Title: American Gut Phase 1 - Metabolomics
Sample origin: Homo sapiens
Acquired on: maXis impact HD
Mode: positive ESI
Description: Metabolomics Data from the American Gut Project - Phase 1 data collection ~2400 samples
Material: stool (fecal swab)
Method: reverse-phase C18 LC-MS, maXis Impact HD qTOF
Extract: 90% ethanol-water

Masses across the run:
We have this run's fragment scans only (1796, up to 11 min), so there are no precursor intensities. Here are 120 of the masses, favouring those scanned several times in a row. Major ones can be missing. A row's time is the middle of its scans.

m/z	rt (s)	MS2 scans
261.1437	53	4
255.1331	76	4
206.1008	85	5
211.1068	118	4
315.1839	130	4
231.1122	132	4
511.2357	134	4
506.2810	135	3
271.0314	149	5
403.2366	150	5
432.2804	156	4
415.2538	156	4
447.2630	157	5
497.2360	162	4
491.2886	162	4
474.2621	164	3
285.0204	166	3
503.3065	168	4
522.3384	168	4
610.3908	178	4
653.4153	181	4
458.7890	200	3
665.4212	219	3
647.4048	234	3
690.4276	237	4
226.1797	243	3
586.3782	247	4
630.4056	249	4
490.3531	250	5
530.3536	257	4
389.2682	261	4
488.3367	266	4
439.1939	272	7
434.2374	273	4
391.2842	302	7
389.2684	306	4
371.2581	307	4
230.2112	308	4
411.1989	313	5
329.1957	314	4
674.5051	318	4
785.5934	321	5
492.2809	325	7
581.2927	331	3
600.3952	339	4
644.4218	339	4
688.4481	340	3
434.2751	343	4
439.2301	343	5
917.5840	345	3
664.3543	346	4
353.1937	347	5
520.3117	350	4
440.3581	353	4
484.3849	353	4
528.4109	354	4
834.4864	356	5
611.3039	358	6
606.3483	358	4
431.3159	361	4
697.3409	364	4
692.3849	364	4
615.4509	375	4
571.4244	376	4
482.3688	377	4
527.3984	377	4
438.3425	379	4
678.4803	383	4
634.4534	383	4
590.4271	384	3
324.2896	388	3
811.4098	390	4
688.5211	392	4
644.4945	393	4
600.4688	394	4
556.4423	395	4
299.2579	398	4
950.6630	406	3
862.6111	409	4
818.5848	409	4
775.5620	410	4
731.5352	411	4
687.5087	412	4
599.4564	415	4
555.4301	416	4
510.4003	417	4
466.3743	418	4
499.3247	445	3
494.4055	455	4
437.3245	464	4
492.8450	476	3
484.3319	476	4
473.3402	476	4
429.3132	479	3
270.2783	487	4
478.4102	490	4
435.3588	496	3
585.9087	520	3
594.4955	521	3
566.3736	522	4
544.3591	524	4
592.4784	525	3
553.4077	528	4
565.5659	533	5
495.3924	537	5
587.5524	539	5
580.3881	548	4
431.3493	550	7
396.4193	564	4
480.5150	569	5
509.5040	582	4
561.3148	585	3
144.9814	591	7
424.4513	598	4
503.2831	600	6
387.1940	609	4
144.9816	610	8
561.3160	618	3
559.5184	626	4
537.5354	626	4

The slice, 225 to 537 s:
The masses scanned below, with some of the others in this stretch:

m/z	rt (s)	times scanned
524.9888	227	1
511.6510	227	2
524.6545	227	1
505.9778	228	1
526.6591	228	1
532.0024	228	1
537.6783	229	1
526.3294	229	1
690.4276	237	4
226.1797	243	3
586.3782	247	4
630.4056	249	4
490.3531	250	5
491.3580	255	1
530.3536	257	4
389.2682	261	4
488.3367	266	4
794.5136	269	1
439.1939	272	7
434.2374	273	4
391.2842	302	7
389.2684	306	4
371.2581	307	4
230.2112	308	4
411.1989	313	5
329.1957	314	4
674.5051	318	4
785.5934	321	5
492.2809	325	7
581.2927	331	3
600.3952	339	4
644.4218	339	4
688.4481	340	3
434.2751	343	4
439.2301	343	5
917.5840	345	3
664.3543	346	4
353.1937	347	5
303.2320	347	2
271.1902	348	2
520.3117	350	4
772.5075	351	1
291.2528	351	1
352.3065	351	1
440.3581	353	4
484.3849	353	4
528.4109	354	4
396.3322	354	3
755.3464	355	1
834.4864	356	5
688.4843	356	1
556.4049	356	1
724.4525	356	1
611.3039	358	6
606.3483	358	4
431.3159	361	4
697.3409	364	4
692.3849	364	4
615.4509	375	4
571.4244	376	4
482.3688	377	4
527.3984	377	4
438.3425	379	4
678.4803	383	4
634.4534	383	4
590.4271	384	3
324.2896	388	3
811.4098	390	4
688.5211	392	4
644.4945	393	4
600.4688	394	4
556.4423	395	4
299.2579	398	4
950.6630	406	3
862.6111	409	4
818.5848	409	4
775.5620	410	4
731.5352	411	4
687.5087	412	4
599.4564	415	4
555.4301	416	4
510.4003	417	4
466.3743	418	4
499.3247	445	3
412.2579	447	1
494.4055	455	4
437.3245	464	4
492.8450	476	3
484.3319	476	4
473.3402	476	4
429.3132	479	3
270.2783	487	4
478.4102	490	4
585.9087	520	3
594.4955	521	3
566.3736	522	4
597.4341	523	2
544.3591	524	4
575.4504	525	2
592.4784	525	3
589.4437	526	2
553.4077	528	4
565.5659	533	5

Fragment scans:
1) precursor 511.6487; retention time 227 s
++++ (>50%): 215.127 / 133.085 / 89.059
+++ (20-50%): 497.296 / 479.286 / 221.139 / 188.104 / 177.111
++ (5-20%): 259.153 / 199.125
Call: Fragments with one fitting formula: 89.059 C4H9O2+. No confident formula. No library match.

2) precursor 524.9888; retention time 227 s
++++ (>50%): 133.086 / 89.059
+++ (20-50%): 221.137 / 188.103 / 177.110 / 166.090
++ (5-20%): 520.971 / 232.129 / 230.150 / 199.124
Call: Fragments with one fitting formula: 89.059 C4H9O2+. No confident formula. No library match.

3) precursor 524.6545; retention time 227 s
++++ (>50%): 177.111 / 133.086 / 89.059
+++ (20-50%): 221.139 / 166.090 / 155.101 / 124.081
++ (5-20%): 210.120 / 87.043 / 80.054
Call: Fragments with one fitting formula: 89.059 C4H9O2+, 87.043 C4H7O2+. No confident formula. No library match.

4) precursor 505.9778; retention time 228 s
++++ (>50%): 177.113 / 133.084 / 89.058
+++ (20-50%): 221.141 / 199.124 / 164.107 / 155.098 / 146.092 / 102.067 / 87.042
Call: Fragments with one fitting formula: 164.107 C10H14NO+. No confident formula. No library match.

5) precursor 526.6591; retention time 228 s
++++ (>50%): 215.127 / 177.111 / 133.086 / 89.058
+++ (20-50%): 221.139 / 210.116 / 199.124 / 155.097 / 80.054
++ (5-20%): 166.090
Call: No confident formula. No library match.

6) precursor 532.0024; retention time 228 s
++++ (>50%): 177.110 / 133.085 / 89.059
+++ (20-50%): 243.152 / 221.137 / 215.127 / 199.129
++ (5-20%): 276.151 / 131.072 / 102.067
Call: Fragments with one fitting formula: 89.059 C4H9O2+. No confident formula. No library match.

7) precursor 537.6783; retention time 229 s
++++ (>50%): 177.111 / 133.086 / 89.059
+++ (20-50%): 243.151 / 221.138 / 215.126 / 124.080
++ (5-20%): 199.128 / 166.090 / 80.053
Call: Fragments with one fitting formula: 89.059 C4H9O2+. No confident formula. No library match.

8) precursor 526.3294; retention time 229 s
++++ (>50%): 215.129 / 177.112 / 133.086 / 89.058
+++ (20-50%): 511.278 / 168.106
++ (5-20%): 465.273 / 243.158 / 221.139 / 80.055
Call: Fragments with one fitting formula: 133.086 C6H13O3+. No confident formula. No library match.

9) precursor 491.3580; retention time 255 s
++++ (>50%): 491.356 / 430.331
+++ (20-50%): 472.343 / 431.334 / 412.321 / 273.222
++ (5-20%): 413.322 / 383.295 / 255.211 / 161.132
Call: Ion formula probably C29H48NO5+. The selected precursor is its M+1 isotope peak.

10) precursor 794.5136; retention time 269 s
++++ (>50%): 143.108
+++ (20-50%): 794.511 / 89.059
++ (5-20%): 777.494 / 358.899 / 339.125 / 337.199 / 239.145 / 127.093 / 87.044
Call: Fragments with one fitting formula: 89.059 C4H9O2+, 87.044 C4H7O2+. No confident formula. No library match.

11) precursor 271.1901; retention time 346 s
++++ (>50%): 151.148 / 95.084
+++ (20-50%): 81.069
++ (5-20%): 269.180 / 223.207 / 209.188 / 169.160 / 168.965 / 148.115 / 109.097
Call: C15H27O4+; most likely C15H26O4 as [M+H]+. No structure assigned. This scan alone may not settle the call.
Peak assignments: 151.148 C11H19+ | 95.084 C7H11+

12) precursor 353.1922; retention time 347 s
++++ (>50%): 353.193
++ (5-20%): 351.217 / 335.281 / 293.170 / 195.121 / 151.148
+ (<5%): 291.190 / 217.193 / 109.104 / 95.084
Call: Ion formula probably C17H30NaO6+. This scan alone may not settle the call.

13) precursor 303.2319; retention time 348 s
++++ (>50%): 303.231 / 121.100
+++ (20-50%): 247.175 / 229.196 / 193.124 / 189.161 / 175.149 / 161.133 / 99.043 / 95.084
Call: Ion formula C20H31O2+; adduct and structure open.

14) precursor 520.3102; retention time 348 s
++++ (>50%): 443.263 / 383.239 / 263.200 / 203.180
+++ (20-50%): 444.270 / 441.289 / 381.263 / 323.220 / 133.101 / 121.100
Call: Ion formula C25H46NO10+; adduct and structure open. This scan alone may not settle the call.
Peak assignments: 444.270 C23H40O8+• | 443.263 C23H39O8+ (C2H7NO2 lost) | 381.263 C22H37O5+ | 323.220 C19H31O4+ | 263.200 C17H27O2+ | 203.180 C15H23+ | 133.101 C10H13+ | 121.100 C9H13+

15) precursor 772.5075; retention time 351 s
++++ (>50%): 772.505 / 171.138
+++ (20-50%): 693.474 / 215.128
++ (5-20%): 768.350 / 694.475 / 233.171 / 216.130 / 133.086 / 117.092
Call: C37H74NO15+; most likely C37H70O15 as [M+NH4]+. No structure assigned. This scan alone may not settle the call.
Peak assignments: 772.505 C37H74NO15+ precursor | 693.474 C36H69O12+ (CH5NO3 lost) | 215.128 C11H19O4+ | 171.138 C10H19O2+ | 133.086 C6H13O3+ | 117.092 C6H13O2+

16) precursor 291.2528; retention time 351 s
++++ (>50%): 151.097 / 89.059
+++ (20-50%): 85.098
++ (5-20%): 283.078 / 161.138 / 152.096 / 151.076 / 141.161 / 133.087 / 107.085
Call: C16H35O4+; most likely C16H34O4 as [M+H]+. No structure assigned. Likely class: Organooxygen compounds. This scan alone may not settle the call.
Candidates for C16H34O4 [M+H]+, with the chance of each: 2-[2-(2-decoxyethoxy)ethoxy]ethanol, CCCCCCCCCCOCCOCCOCCO 44% | 2-[2-(2-decan-2-yloxyethoxy)ethoxy]ethanol, CCCCCCCCC(C)OCCOCCOCCO 13% | 2-[2-(2-decan-3-yloxyethoxy)ethoxy]ethanol, CCCCCCCC(CC)OCCOCCOCCO 4% | something else 39%
Peak assignments: 151.097 C6H15O4+ | 107.085 C8H11+

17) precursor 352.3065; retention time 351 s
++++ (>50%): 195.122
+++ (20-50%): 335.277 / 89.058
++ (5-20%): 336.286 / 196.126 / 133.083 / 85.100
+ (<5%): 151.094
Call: C18H42NO5+; most likely C18H38O5 as [M+NH4]+. No structure assigned. This scan alone may not settle the call.
Candidates for C18H38O5 [M+NH4]+, with the chance of each: 2-[2-[2-(2-decoxyethoxy)ethoxy]ethoxy]ethanol, CCCCCCCCCCOCCOCCOCCOCCO 39% | something else 61%
Peak assignments: 335.277 C18H39O5+ (NH3 lost) | 195.122 C8H19O5+

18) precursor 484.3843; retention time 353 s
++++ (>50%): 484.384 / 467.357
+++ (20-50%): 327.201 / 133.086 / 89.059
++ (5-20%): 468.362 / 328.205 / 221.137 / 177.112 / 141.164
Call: [M+NH4]+ of C24H50O8; a weak lead is CCCCCCCCCCOCCOCCOCCOCCOCCOCCOCCO or something close to it. Likely class: Organooxygen compounds.
Peak assignments: 484.384 C24H54NO8+ precursor | 467.357 C24H51O8+ (NH3 lost) | 327.201 C14H31O8+ | 221.137 C10H21O5+ | 141.164 C10H21+ | 133.086 C6H13O3+ | 89.059 C4H9O2+

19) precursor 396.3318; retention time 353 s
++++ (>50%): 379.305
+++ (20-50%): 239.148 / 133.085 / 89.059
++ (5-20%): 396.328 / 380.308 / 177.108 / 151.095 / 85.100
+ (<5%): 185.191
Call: [M+NH4]+ of C20H42O6; a weak lead is 2-[2-[2-[2-(2-decoxyethoxy)ethoxy]ethoxy]ethoxy]ethanol, CCCCCCCCCCOCCOCCOCCOCCOCCO or something close to it. Likely class: Organooxygen compounds.
Candidates for C20H42O6 [M+NH4]+, with the chance of each: 2-[2-[2-[2-(2-decoxyethoxy)ethoxy]ethoxy]ethoxy]ethanol, CCCCCCCCCCOCCOCCOCCOCCOCCO 35% | CC(C)CCCCCCCOCCOCCOCCOCCOCCO 11% | CCCCCCC(C)CCOCCOCCOCCOCCOCCO 5% | CCCCC(C)CCCCOCCOCCOCCOCCOCCO 5% | CCCCCCCC(C)COCCOCCOCCOCCOCCO 5% | something else 39%
Peak assignments: 396.328 C20H46NO6+ precursor | 379.305 C20H43O6+ (NH3 lost) | 239.148 C10H23O6+ | 133.085 C6H13O3+ | 89.059 C4H9O2+ | 85.100 C6H13+

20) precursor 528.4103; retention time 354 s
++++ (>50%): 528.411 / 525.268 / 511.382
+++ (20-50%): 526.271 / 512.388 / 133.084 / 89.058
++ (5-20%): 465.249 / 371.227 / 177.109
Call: Ion formula probably C26H58NO9+. This scan alone may not settle the call.

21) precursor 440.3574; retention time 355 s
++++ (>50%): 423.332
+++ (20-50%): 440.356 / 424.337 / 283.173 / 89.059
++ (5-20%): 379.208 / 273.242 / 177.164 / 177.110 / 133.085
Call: C22H50NO7+; most likely C22H46O7 as [M+NH4]+. No structure assigned. Likely class: Organooxygen compounds. This scan alone may not settle the call.
Candidates for C22H46O7 [M+NH4]+, with the chance of each: CCCCCCCCCCOCCOCCOCCOCCOCCOCCO 37% | CCCCCCCCC(C)OCCOCCOCCOCCOCCOCCO (in silico) 4% | CCCCCC(CCC)COCCOCCOCCOCCOCCOCCO 4% | something else 55%
Peak assignments: 440.356 C22H50NO7+ precursor | 423.332 C22H47O7+ (NH3 lost) | 283.173 C12H27O7+ | 177.164 C13H21+ | 89.059 C4H9O2+

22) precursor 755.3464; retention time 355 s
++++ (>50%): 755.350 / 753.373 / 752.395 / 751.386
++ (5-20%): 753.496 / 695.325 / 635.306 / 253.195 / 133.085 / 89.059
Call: Ion formula probably C35H56NaO16+. The call may need more than this one scan. Some main peaks are unassigned, so the spectrum may be mixed.

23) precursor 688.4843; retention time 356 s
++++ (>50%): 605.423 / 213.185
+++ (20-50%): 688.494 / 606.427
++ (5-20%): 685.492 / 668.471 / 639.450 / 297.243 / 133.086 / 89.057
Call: Ion formula probably C33H70NO13+. The call may need more than this one scan.
Peak assignments: 605.423 C32H61O10+ | 297.243 C18H33O3+ | 213.185 C13H25O2+ | 133.086 C6H13O3+

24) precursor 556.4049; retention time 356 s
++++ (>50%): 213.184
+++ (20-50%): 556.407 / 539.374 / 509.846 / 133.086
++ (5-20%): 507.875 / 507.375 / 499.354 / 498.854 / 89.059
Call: C27H58NO10+; most likely C27H54O10 as [M+NH4]+. No structure assigned. This scan alone may not settle the call.
Candidates for C27H54O10 [M+NH4]+, with the chance of each: CCCCCCCCCCC(=O)OCCOCCOCCOCCOCCOCCOCCOCCO (in silico) 17% | something else 83%
Peak assignments: 556.407 C27H58NO10+ precursor | 213.184 C13H25O2+ | 133.086 C6H13O3+

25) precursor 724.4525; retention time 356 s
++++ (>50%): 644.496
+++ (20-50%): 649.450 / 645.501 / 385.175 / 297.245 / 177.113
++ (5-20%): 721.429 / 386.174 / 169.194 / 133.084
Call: Losses from the precursor: SO3 to 644.496. Fragments with one fitting formula: 169.194 C12H25+. No confident formula. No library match.

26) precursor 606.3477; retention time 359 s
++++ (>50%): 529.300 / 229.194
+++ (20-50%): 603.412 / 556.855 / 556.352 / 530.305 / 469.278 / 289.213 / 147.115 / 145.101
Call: Ion formula probably C29H52NO12+. This scan alone may not settle the call.

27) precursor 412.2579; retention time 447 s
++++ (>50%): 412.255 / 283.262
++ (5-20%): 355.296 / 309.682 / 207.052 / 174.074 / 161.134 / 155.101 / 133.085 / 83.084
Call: No confident formula. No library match.

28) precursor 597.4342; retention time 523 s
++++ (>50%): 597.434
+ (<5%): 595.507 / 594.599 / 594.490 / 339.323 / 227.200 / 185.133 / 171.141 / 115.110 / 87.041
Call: Ion formula probably C32H62NaO8+. This ion alone may not settle the call.

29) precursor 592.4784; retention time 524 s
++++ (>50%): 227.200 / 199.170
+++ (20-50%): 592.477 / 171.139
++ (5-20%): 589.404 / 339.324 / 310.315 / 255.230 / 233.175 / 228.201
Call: Ion formula probably C32H66NO8+. This ion alone may not settle the call.
Peak assignments: 592.477 C32H66NO8+ precursor | 339.324 C22H43O2+ | 255.230 C16H31O2+ | 233.175 C12H25O4+ | 227.200 C14H27O2+ | 199.170 C12H23O2+

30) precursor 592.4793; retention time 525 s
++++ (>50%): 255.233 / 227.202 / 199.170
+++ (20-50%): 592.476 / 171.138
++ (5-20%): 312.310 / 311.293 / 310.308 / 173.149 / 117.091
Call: Ion formula probably C32H66NO8+. This ion alone may not settle the call.

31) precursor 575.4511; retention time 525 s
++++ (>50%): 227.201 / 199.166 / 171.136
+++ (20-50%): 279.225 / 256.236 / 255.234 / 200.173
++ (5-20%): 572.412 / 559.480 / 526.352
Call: Ion formula probably C32H63O8+. This scan alone may not settle the call. Some main peaks are unassigned, so the spectrum may be mixed.

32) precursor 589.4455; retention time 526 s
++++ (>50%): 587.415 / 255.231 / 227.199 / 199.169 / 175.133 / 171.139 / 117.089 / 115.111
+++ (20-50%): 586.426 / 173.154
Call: Ion formula probably C36H61O6+.
Peak assignments: 255.231 C16H31O2+ | 227.199 C14H27O2+ | 199.169 C12H23O2+ | 175.133 C9H19O3+ | 173.154 C10H21O2+ | 171.139 C10H19O2+ | 115.111 C7H15O+

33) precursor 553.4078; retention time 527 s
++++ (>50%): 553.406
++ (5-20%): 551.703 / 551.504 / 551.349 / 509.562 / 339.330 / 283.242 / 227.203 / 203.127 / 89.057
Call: Ion formula probably C30H58NaO7+. This scan alone may not settle the call.

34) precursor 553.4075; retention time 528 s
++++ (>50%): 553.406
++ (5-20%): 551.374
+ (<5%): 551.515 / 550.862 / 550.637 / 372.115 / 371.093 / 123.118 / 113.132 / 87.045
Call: Ion formula probably C30H58NaO7+. This scan alone may not settle the call.

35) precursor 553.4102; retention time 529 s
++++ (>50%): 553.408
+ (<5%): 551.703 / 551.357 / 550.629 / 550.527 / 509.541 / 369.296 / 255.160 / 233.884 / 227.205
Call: Ion formula probably C30H58NaO7+. This scan alone may not settle the call.

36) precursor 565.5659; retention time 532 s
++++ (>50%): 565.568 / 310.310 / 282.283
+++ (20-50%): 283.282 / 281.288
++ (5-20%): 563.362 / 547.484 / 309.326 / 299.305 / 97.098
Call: Ion formula probably C36H73N2O2+.

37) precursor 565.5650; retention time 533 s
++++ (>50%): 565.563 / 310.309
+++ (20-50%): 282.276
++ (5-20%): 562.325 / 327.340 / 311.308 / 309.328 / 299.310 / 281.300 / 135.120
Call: C36H73N2O2+; most likely C36H72N2O2 as [M+H]+. No structure assigned.

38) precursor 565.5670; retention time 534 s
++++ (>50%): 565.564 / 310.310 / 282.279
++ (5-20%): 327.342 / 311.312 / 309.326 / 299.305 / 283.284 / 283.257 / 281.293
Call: [M+H]+ of C36H72N2O2; a weak lead is N-[2-(hexadecanoylamino)ethyl]octadecanamide, CCCCCCCCCCCCCCCCCC(=O)NCCNC(=O)CCCCCCCCCCCCCCC or something close to it. This scan alone may not settle the call.
Peak assignments: 565.564 C36H73N2O2+ precursor | 310.310 C20H40NO+ | 309.326 C20H41N2+ | 299.305 C18H39N2O+ | 282.279 C18H36NO+

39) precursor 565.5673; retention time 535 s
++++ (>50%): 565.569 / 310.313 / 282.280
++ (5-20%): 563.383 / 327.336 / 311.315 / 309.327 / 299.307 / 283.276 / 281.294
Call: C36H73N2O2+; most likely C36H72N2O2 as [M+H]+. No structure assigned. This scan alone may not settle the call.
Candidates for C36H72N2O2 [M+H]+, with the chance of each: N-[2-(hexadecanoylamino)ethyl]octadecanamide, CCCCCCCCCCCCCCCCCC(=O)NCCNC(=O)CCCCCCCCCCCCCCC 15% | N-[4-(hexadecanoylamino)butyl]hexadecanamide, CCCCCCCCCCCCCCCC(=O)NCCCCNC(=O)CCCCCCCCCCCCCCC 9% | something else 76%
Peak assignments: 565.569 C36H73N2O2+ precursor | 327.336 C20H43N2O+ | 309.327 C20H41N2+ | 283.276 C17H35N2O+ | 282.280 C18H36NO+ | 281.294 C18H37N2+

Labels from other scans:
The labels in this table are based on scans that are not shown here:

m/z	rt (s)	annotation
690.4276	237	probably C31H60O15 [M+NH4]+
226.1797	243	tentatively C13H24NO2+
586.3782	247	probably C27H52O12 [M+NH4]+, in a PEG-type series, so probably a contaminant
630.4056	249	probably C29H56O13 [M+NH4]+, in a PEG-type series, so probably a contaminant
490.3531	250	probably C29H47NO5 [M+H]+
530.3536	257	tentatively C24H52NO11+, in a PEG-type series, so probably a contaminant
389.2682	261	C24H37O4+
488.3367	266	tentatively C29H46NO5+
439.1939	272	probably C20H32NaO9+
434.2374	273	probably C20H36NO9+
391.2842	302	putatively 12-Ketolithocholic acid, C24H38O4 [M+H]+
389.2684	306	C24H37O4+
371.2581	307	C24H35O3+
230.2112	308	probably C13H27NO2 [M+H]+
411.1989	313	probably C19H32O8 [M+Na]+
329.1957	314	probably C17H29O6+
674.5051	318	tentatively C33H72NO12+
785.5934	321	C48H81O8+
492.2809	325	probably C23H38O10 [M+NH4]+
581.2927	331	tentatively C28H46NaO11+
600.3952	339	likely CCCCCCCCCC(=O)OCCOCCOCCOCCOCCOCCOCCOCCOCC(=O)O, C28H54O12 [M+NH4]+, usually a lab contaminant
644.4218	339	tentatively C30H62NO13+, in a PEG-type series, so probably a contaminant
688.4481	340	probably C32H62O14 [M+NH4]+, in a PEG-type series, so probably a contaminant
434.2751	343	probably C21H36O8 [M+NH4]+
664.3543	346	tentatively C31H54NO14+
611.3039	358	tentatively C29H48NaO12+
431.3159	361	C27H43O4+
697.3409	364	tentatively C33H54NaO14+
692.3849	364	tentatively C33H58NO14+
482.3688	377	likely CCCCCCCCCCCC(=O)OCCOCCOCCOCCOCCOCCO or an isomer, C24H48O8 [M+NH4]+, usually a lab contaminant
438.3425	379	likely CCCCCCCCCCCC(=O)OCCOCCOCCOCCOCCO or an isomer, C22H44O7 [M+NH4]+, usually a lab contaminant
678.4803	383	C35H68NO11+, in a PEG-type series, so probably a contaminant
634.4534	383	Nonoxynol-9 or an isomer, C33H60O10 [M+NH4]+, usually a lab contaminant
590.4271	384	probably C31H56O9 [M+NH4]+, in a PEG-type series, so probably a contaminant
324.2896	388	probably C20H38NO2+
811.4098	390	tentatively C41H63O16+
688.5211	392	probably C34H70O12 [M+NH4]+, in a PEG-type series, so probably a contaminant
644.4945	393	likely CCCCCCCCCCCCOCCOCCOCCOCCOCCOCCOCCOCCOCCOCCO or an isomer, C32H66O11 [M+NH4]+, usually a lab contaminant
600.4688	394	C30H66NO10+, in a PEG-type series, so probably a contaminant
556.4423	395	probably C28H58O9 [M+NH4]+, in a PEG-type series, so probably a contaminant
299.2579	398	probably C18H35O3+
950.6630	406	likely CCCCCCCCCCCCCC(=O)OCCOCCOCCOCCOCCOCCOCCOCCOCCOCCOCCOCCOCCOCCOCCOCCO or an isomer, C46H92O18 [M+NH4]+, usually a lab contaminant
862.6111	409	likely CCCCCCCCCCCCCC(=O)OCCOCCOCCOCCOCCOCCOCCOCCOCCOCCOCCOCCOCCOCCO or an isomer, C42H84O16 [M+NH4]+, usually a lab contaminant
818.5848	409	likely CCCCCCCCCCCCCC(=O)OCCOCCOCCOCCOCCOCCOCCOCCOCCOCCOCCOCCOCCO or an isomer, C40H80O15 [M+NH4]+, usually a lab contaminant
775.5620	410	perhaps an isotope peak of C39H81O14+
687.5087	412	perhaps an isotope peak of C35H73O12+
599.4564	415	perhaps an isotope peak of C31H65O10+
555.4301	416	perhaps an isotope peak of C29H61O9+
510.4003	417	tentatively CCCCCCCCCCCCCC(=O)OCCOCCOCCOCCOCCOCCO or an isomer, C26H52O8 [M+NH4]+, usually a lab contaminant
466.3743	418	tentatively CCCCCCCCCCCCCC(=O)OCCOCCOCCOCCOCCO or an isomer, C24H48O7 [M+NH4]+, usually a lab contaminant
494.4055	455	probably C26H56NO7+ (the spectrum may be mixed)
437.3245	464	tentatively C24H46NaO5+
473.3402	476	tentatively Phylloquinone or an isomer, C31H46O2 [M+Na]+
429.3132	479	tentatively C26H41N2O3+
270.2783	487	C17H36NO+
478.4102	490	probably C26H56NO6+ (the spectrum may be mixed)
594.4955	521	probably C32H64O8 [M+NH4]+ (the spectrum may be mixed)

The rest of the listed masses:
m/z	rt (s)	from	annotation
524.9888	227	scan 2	no label
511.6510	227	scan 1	no label
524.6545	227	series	likely an ethoxylated polymer, in a series 44.026 Da apart in neutral mass
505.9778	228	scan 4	no label
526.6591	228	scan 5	no label
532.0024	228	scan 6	no label
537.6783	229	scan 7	no label
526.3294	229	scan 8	no label
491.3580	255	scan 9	perhaps an isotope peak of C29H48NO5+
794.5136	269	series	likely an ethoxylated polymer, in a series 44.026 Da apart in neutral mass
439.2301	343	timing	probably [M+Na]+ of the molecule that gives 434.2751 (C21H36O8)
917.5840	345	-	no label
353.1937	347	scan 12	tentatively C17H30NaO6+
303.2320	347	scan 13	probably C20H31O2+
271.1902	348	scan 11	probably C15H26O4 [M+H]+
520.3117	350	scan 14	probably C25H46NO10+
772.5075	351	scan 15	probably C37H70O15 [M+NH4]+
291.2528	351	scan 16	probably C16H34O4 [M+H]+
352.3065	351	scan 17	probably C18H38O5 [M+NH4]+, in a PEG-type series, so probably a contaminant
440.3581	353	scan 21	probably C22H46O7 [M+NH4]+, in a PEG-type series, so probably a contaminant
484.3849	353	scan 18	tentatively CCCCCCCCCCOCCOCCOCCOCCOCCOCCOCCO or an isomer, C24H50O8 [M+NH4]+, usually a lab contaminant
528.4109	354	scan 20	tentatively C26H58NO9+, in a PEG-type series, so probably a contaminant
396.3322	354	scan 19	tentatively 2-[2-[2-[2-(2-decoxyethoxy)ethoxy]ethoxy]ethoxy]ethanol or an isomer, C20H42O6 [M+NH4]+, usually a lab contaminant
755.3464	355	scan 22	tentatively C35H56NaO16+ (the spectrum may be mixed)
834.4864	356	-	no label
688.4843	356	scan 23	tentatively C33H70NO13+
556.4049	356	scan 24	probably C27H54O10 [M+NH4]+
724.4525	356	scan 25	no label
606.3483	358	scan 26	tentatively C29H52NO12+
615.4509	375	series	likely an ethoxylated polymer, in a series 44.026 Da apart in neutral mass
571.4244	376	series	likely an ethoxylated polymer, in a series 44.026 Da apart in neutral mass
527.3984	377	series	likely an ethoxylated polymer, in a series 44.026 Da apart in neutral mass
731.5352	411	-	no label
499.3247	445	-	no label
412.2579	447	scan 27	no label
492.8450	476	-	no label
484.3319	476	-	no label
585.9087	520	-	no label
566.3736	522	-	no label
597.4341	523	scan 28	tentatively C32H62NaO8+
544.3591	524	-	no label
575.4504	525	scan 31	tentatively C32H63O8+ (the spectrum may be mixed)
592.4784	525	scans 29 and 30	tentatively C32H66NO8+
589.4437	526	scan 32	tentatively C36H61O6+
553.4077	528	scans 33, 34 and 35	tentatively C30H58NaO7+
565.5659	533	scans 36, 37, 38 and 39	tentatively N-[2-(hexadecanoylamino)ethyl]octadecanamide or an isomer, C36H72N2O2 [M+H]+, usually a lab contaminant

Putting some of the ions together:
- At 343 s, 2 masses probably come from one molecule, C21H36O8: 434.2751 [M+NH4]+ and 439.2301 [M+Na]+.